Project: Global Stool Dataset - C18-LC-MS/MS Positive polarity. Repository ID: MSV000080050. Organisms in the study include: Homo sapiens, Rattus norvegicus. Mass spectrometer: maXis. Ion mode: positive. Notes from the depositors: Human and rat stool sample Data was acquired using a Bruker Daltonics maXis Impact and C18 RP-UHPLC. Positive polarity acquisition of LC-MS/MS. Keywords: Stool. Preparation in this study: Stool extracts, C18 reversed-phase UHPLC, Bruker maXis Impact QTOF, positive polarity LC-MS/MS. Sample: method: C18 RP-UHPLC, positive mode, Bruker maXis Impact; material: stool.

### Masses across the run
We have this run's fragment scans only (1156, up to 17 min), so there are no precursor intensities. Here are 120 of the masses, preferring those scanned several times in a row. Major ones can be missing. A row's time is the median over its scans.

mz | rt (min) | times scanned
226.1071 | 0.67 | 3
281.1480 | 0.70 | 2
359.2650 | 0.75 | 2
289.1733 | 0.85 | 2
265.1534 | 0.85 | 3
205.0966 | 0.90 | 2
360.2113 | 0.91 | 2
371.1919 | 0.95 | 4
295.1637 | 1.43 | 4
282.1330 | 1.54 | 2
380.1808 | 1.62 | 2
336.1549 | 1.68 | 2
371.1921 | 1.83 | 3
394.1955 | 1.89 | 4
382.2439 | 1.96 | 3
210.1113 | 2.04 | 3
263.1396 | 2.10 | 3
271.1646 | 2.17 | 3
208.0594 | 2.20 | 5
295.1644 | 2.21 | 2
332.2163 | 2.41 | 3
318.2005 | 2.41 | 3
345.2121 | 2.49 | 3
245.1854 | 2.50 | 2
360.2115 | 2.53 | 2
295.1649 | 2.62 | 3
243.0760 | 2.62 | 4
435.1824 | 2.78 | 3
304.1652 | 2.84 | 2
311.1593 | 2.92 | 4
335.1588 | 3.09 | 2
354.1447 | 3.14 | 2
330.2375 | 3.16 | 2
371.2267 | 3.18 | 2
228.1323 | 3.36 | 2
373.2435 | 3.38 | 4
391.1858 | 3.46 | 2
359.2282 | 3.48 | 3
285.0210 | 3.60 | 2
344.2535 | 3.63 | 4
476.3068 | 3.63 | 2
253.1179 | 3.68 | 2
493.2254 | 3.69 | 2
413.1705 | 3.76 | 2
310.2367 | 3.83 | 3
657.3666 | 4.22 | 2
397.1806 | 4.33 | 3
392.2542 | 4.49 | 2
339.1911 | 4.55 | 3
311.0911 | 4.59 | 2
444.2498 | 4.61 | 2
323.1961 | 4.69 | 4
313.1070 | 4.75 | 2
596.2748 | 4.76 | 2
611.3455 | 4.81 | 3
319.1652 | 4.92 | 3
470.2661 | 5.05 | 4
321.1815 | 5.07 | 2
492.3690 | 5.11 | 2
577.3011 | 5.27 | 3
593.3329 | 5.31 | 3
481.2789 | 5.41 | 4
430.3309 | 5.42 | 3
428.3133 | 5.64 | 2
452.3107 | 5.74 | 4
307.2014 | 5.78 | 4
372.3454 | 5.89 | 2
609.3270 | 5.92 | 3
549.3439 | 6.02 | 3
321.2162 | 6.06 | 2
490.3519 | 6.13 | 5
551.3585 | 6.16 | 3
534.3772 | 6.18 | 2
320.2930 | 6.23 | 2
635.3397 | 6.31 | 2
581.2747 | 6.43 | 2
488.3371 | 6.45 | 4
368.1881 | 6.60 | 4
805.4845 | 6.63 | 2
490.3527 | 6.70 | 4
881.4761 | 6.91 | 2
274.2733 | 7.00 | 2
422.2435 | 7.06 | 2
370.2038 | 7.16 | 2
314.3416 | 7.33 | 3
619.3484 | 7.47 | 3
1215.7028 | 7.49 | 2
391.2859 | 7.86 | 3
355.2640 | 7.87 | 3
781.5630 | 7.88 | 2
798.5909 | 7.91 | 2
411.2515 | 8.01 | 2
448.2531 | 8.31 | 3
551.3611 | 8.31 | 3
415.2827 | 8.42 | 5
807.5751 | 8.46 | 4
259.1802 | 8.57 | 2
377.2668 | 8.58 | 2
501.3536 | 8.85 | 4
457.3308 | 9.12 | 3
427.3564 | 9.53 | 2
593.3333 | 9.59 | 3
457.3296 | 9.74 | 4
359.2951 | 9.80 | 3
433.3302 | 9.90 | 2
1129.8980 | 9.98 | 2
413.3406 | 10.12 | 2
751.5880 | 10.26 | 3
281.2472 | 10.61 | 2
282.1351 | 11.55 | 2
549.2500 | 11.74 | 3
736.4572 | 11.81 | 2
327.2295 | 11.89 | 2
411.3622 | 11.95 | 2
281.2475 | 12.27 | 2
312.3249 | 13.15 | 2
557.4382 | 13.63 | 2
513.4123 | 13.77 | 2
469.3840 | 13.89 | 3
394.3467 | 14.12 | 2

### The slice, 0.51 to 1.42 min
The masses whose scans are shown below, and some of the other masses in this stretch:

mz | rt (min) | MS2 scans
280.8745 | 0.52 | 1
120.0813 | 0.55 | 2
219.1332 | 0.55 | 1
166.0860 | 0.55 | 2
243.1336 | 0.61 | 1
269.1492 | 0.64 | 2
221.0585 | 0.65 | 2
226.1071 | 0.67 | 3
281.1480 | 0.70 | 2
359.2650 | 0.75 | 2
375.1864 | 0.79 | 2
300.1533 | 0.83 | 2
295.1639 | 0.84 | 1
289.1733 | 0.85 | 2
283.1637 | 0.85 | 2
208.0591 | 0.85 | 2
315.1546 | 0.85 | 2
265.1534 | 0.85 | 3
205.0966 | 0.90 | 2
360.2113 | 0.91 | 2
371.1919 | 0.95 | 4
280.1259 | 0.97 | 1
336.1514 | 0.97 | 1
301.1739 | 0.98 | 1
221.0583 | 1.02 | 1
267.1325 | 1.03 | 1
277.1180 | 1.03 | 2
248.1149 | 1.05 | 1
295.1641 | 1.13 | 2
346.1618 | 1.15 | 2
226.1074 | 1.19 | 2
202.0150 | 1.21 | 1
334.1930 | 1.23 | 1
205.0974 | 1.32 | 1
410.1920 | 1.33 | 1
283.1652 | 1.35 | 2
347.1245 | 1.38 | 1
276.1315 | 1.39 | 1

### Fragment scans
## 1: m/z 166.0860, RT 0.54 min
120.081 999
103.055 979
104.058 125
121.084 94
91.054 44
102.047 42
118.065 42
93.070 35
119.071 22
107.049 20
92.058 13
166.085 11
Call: Tentatively Phenylalanine, NC(Cc1ccccc1)C(=O)O (C9H11NO2, [M+H]+). Confidence 0.67.
Ranked candidates for C9H11NO2 [M+H]+: Phenylalanine, NC(Cc1ccccc1)C(=O)O: 0.67; something else: 0.33
Peak assignments: 91.054: C7H7+; 103.055: C8H7+; 118.065: C8H8N+; 120.081: C8H10N+; 166.085: precursor

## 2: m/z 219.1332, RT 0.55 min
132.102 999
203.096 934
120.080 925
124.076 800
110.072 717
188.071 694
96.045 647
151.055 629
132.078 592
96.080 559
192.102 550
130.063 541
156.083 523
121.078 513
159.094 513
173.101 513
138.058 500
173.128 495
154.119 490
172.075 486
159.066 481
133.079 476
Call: Best ion formula, uncertain: C9H19N2O4+.

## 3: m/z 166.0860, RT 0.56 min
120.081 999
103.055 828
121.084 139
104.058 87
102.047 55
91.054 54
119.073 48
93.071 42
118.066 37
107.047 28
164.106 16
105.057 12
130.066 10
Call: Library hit: Phenylalanine; C9H11NO2; [M+H]+; NC(Cc1ccccc1)C(=O)O.
Peak assignments: 91.054: C7H7+ benzyl/tropylium; 93.071: C7H9+ from *Cc1ccccc1; 103.055: C8H7+; 118.066: C8H8N+; 120.081: C8H10N+ phenylalanine immonium

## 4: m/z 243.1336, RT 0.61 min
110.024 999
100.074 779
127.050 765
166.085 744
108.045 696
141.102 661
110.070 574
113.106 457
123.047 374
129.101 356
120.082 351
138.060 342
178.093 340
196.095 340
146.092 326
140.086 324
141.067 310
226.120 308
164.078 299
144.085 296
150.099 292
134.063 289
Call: Best ion formula, uncertain: C11H19N2O4+. Another ion of the same compound would help confirm this. Confidence 0.75.
Peak assignments: 108.045: C6H6NO+; 110.024: C5H4NO2+; 113.106: C6H13N2+; 120.082: C8H10N+; 127.050: C5H7N2O2+; 129.101: C6H13N2O+; 141.067: C6H9N2O2+; 141.102: C7H13N2O+; 166.085: C9H12NO2+; 196.095: C10H14NO3+

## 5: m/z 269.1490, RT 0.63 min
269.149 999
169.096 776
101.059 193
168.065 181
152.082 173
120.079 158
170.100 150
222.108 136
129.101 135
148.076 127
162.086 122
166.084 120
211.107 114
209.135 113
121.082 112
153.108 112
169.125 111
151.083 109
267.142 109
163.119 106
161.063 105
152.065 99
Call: Candidate ion formulas, none certain: C13H21N2O4+ 0.23. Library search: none.

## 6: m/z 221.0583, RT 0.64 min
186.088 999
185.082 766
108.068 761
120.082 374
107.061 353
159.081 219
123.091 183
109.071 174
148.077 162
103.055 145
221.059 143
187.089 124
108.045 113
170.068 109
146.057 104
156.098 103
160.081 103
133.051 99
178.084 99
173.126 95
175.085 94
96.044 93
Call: Ion C10H10ClN4+, likely [M+H]+ of C10H9ClN4; structure open. This scan alone may not settle the call. Confidence 0.77.
Peak assignments: 107.061: C6H7N2+; 185.082: C10H9N4+; 221.059: precursor

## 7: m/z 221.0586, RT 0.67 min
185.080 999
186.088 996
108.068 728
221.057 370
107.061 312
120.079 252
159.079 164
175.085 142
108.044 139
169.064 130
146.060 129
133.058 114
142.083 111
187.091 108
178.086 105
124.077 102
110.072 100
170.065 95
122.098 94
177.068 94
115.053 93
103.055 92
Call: Ion C10H10ClN4+, likely [M+H]+ of C10H9ClN4; structure open. Confidence 0.83.
Peak assignments: 103.055: C8H7+; 107.061: C6H7N2+; 120.079: C8H10N+; 185.080: C10H9N4+; 221.057: precursor

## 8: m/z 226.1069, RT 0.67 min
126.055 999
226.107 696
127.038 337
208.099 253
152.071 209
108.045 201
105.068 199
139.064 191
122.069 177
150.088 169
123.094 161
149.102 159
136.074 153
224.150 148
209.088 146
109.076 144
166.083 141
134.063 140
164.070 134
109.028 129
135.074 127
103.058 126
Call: Ion C11H16NO4+, likely [M+H]+ of C11H15NO4; structure open.

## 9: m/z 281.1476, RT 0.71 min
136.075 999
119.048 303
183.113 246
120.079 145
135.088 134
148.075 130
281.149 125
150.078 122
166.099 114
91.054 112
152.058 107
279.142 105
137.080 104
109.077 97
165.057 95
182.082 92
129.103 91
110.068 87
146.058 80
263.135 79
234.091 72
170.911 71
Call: Ion C14H21N2O4+, likely [M+H]+ of C14H20N2O4; structure open. This scan alone may not settle the call. Confidence 0.73.
Peak assignments: 91.054: C7H7+; 109.077: C6H9N2+; 119.048: C8H7O+; 120.079: C8H10N+; 129.103: C6H13N2O+; 136.075: C8H10NO+; 146.058: C9H8NO+; 148.075: C9H10NO+; 183.113: C9H15N2O2+; 281.149: precursor

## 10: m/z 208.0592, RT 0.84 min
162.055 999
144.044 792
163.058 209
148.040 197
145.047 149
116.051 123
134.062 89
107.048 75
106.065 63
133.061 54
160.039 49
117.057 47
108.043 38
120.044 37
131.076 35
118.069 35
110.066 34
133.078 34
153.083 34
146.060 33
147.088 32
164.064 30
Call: Ion C10H10NO4+, likely [M+H]+ of C10H9NO4; structure open. Confidence 0.95. Class: Indoles and derivatives.
Ranked candidates for C10H9NO4 [M+H]+: 2-(7-hydroxy-2-oxo-1,3-dihydroindol-3-yl)acetic acid, O=C(O)CC1C(=O)Nc2c(O)cccc21: 0.14; 2-(6-hydroxy-2-oxo-1,3-dihydroindol-3-yl)acetic acid, O=C(O)CC1C(=O)Nc2cc(O)ccc21: 0.05; 2-(5-hydroxy-2-oxo-1,3-dihydroindol-3-yl)acetic acid, O=C(O)CC1C(=O)Nc2ccc(O)cc21 (in silico): 0.03; something else: 0.78
Peak assignments: 106.065: C7H8N+; 107.048: C7H7O+; 144.044: C9H6NO+; 148.040: C8H6NO2+; 160.039: C9H6NO2+; 162.055: C9H8NO2+

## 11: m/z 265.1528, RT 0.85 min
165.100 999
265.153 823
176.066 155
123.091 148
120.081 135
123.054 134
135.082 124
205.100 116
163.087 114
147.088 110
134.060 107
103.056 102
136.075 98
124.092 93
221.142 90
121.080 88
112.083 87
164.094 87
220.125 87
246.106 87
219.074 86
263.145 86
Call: Best ion formula, uncertain: C14H21N2O3+. This spectrum alone may not be enough to confirm it.

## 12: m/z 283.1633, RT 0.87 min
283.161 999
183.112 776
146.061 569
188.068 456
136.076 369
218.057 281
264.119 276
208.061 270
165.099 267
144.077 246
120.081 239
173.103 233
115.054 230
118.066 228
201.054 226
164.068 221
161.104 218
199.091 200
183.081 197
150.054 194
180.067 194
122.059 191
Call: No confident formula. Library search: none.

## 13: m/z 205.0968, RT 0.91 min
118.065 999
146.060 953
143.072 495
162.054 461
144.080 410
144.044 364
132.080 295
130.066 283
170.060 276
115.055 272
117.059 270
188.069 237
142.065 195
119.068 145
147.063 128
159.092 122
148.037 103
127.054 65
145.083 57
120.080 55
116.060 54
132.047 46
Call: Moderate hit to Tryptophan, NC(Cc1c[nH]c2ccccc12)C(=O)O; C11H12N2O2 as [M+H]+. The formula is firmer than the structure.
Peak assignments: 115.055: C9H7+; 118.065: C8H8N+; 127.054: C10H7+; 130.066: C9H8N+; 132.080: C9H10N+; 142.065: C10H8N+; 144.080: C10H10N+; 146.060: C9H8NO+; 159.092: C10H11N2+; 170.060: C11H8NO+; 188.069: C11H10NO2+

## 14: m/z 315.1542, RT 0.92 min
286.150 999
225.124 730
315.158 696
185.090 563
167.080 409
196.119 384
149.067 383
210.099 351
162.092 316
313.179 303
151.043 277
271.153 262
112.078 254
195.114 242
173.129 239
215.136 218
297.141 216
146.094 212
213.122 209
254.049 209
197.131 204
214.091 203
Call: Precursor loses H2O to 297.141. No confident formula. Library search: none.

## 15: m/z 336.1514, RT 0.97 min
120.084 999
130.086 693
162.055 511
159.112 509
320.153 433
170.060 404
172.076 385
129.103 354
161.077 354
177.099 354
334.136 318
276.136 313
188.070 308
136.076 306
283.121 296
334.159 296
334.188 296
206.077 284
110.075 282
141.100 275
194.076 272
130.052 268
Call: Low-mass fragments fit 136.076 C8H10NO+. Often a marker: 136.076 (tyrosine immonium); isomers are possible. No confident formula. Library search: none.

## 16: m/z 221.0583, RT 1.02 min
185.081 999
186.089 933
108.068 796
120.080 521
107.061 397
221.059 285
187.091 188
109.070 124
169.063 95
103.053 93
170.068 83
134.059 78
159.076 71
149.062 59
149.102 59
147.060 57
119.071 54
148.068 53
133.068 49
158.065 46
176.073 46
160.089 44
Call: Ion C10H10ClN4+, likely [M+H]+ of C10H9ClN4; structure open. Confidence 0.89.
Ranked candidates for C10H9ClN4 [M+H]+: 4-N-(6-chloropyridazin-3-yl)benzene-1,4-diamine, Nc1ccc(Nc2ccc(Cl)nn2)cc1: 0.27; 4-N-(5-chloropyrimidin-2-yl)benzene-1,4-diamine, Nc1ccc(Nc2ncc(Cl)cn2)cc1: 0.04; Nc1ccc(Nc2nccc(Cl)n2)cc1 (in silico): 0.03; something else: 0.66
Peak assignments: 103.053: C8H7+; 107.061: C6H7N2+; 120.080: C8H10N+; 185.081: C10H9N4+; 221.059: precursor

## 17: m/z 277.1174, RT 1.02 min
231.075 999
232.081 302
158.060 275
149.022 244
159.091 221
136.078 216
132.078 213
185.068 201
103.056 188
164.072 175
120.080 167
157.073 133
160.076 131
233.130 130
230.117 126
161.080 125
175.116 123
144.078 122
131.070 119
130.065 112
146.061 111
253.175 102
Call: Tentatively Oxagrelate, CCOC(=O)c1c(C)cc2c(CO)n[nH]c(=O)c2c1C (C14H16N2O4, [M+H]+). Confidence 0.58.
Ranked candidates for C14H16N2O4 [M+H]+: Oxagrelate, CCOC(=O)c1c(C)cc2c(CO)n[nH]c(=O)c2c1C: 0.58; something else: 0.42
Peak assignments: 120.080: C8H10N+; 130.065: C9H8N+; 131.070: C6H11O3+; 149.022: C8H5O3+; 158.060: C10H8NO+; 159.091: C10H11N2+; 160.076: C10H10NO+; 161.080: C7H13O4+; 231.075: C12H11N2O3+

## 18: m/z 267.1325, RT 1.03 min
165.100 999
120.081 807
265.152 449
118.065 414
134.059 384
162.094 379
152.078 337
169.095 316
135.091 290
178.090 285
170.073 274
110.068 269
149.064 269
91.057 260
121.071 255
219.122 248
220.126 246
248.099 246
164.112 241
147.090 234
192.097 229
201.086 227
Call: Precursor loses C5H8O4 to 135.091. Low-mass fragments fit 135.091 C8H11N2+, 120.081 C8H10N+, 118.065 C8H8N+. Often a marker: 120.081 (phenylalanine immonium); isomers are possible. No confident formula. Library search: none.

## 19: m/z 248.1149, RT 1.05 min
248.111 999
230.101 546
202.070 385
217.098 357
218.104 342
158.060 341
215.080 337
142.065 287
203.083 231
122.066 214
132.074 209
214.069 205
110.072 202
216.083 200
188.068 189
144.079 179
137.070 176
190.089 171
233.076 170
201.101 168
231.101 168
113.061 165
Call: Precursor loses CH2O to 218.104. Low-mass fragments fit 142.065 C10H8N+. No confident formula. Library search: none.

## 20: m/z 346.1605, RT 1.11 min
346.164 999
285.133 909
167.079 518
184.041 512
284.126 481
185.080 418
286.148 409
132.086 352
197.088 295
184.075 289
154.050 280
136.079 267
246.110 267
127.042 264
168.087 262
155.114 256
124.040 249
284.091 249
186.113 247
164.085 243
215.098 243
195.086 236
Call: No confident formula. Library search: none.

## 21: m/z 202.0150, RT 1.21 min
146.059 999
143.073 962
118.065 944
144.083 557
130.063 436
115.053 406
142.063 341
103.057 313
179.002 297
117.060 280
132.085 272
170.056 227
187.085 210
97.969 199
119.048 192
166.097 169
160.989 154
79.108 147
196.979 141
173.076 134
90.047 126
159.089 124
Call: Best ion formula, uncertain: C10H4NO4+. Possibly formed in the source. Some main peaks are unassigned, so the spectrum may be mixed.

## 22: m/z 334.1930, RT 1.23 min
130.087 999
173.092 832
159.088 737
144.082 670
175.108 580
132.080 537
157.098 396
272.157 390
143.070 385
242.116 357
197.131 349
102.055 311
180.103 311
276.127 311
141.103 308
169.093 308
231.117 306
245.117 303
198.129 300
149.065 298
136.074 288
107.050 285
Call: Low-mass fragments fit 132.080 C9H10N+, 130.087 C6H12NO2+, 107.050 C7H7O+, 102.055 C4H8NO2+. No confident formula. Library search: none.

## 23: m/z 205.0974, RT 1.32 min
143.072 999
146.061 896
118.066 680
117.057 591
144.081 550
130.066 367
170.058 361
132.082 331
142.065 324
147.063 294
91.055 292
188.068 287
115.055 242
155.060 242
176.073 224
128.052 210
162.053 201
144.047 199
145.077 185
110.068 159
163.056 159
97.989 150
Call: Best ion formula, uncertain: C11H13N2O2+. This spectrum alone may not be enough to confirm it.

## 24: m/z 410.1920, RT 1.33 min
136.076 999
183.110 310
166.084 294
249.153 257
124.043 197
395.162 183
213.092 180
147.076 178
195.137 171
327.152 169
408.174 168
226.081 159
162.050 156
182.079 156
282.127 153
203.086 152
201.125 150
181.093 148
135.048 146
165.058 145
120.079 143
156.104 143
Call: Low-mass fragments fit 136.076 C8H10NO+. Often a marker: 136.076 (tyrosine immonium); isomers are possible. No confident formula. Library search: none.

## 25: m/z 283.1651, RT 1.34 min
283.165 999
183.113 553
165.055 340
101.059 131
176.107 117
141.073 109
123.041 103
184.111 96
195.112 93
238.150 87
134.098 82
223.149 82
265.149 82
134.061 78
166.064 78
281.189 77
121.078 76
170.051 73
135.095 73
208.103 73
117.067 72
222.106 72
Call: Candidate ion formulas, none certain: C14H23N2O4+ 0.22. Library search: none.

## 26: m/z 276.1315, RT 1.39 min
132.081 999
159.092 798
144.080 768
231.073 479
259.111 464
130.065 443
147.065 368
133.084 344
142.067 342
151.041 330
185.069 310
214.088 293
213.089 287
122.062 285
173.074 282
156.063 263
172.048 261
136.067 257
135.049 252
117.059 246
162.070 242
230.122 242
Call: Precursor loses C2H7N to 231.073, C3H9NO2 to 185.069. Low-mass fragments fit 144.080 C10H10N+, 132.081 C9H10N+. No confident formula. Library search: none.

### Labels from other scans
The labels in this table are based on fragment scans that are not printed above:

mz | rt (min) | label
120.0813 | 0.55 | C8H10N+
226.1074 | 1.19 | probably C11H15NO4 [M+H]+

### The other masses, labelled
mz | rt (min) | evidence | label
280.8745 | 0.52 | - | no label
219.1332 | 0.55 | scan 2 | tentatively C9H19N2O4+
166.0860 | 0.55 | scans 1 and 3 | putatively Phenylalanine, C9H11NO2 [M+H]+
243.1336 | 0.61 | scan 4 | tentatively C11H19N2O4+
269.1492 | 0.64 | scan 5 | no label
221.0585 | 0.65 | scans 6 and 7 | probably C10H9ClN4 [M+H]+
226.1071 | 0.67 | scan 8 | probably C11H15NO4 [M+H]+
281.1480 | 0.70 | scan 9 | probably C14H20N2O4 [M+H]+
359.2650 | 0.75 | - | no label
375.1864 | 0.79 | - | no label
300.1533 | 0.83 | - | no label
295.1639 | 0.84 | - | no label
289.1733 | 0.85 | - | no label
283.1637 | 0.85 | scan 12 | no label
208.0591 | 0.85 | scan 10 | probably C10H9NO4 [M+H]+
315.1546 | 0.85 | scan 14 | no label
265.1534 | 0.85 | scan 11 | tentatively C14H21N2O3+
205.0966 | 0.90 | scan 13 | tentatively Tryptophan or an isomer, C11H12N2O2 [M+H]+
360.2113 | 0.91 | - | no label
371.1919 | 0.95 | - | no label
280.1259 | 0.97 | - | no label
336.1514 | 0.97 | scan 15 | no label
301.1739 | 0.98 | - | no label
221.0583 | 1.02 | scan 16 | probably C10H9ClN4 [M+H]+
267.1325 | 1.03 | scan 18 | no label
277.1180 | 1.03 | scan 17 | tentatively Oxagrelate, C14H16N2O4 [M+H]+
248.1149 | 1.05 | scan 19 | no label
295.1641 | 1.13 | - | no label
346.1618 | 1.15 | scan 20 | no label
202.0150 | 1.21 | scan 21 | tentatively C10H4NO4+ (the spectrum may be mixed)
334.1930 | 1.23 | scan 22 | no label
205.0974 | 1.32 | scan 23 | tentatively C11H13N2O2+
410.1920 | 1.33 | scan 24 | no label
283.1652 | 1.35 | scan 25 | no label
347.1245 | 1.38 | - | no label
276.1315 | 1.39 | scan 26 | no label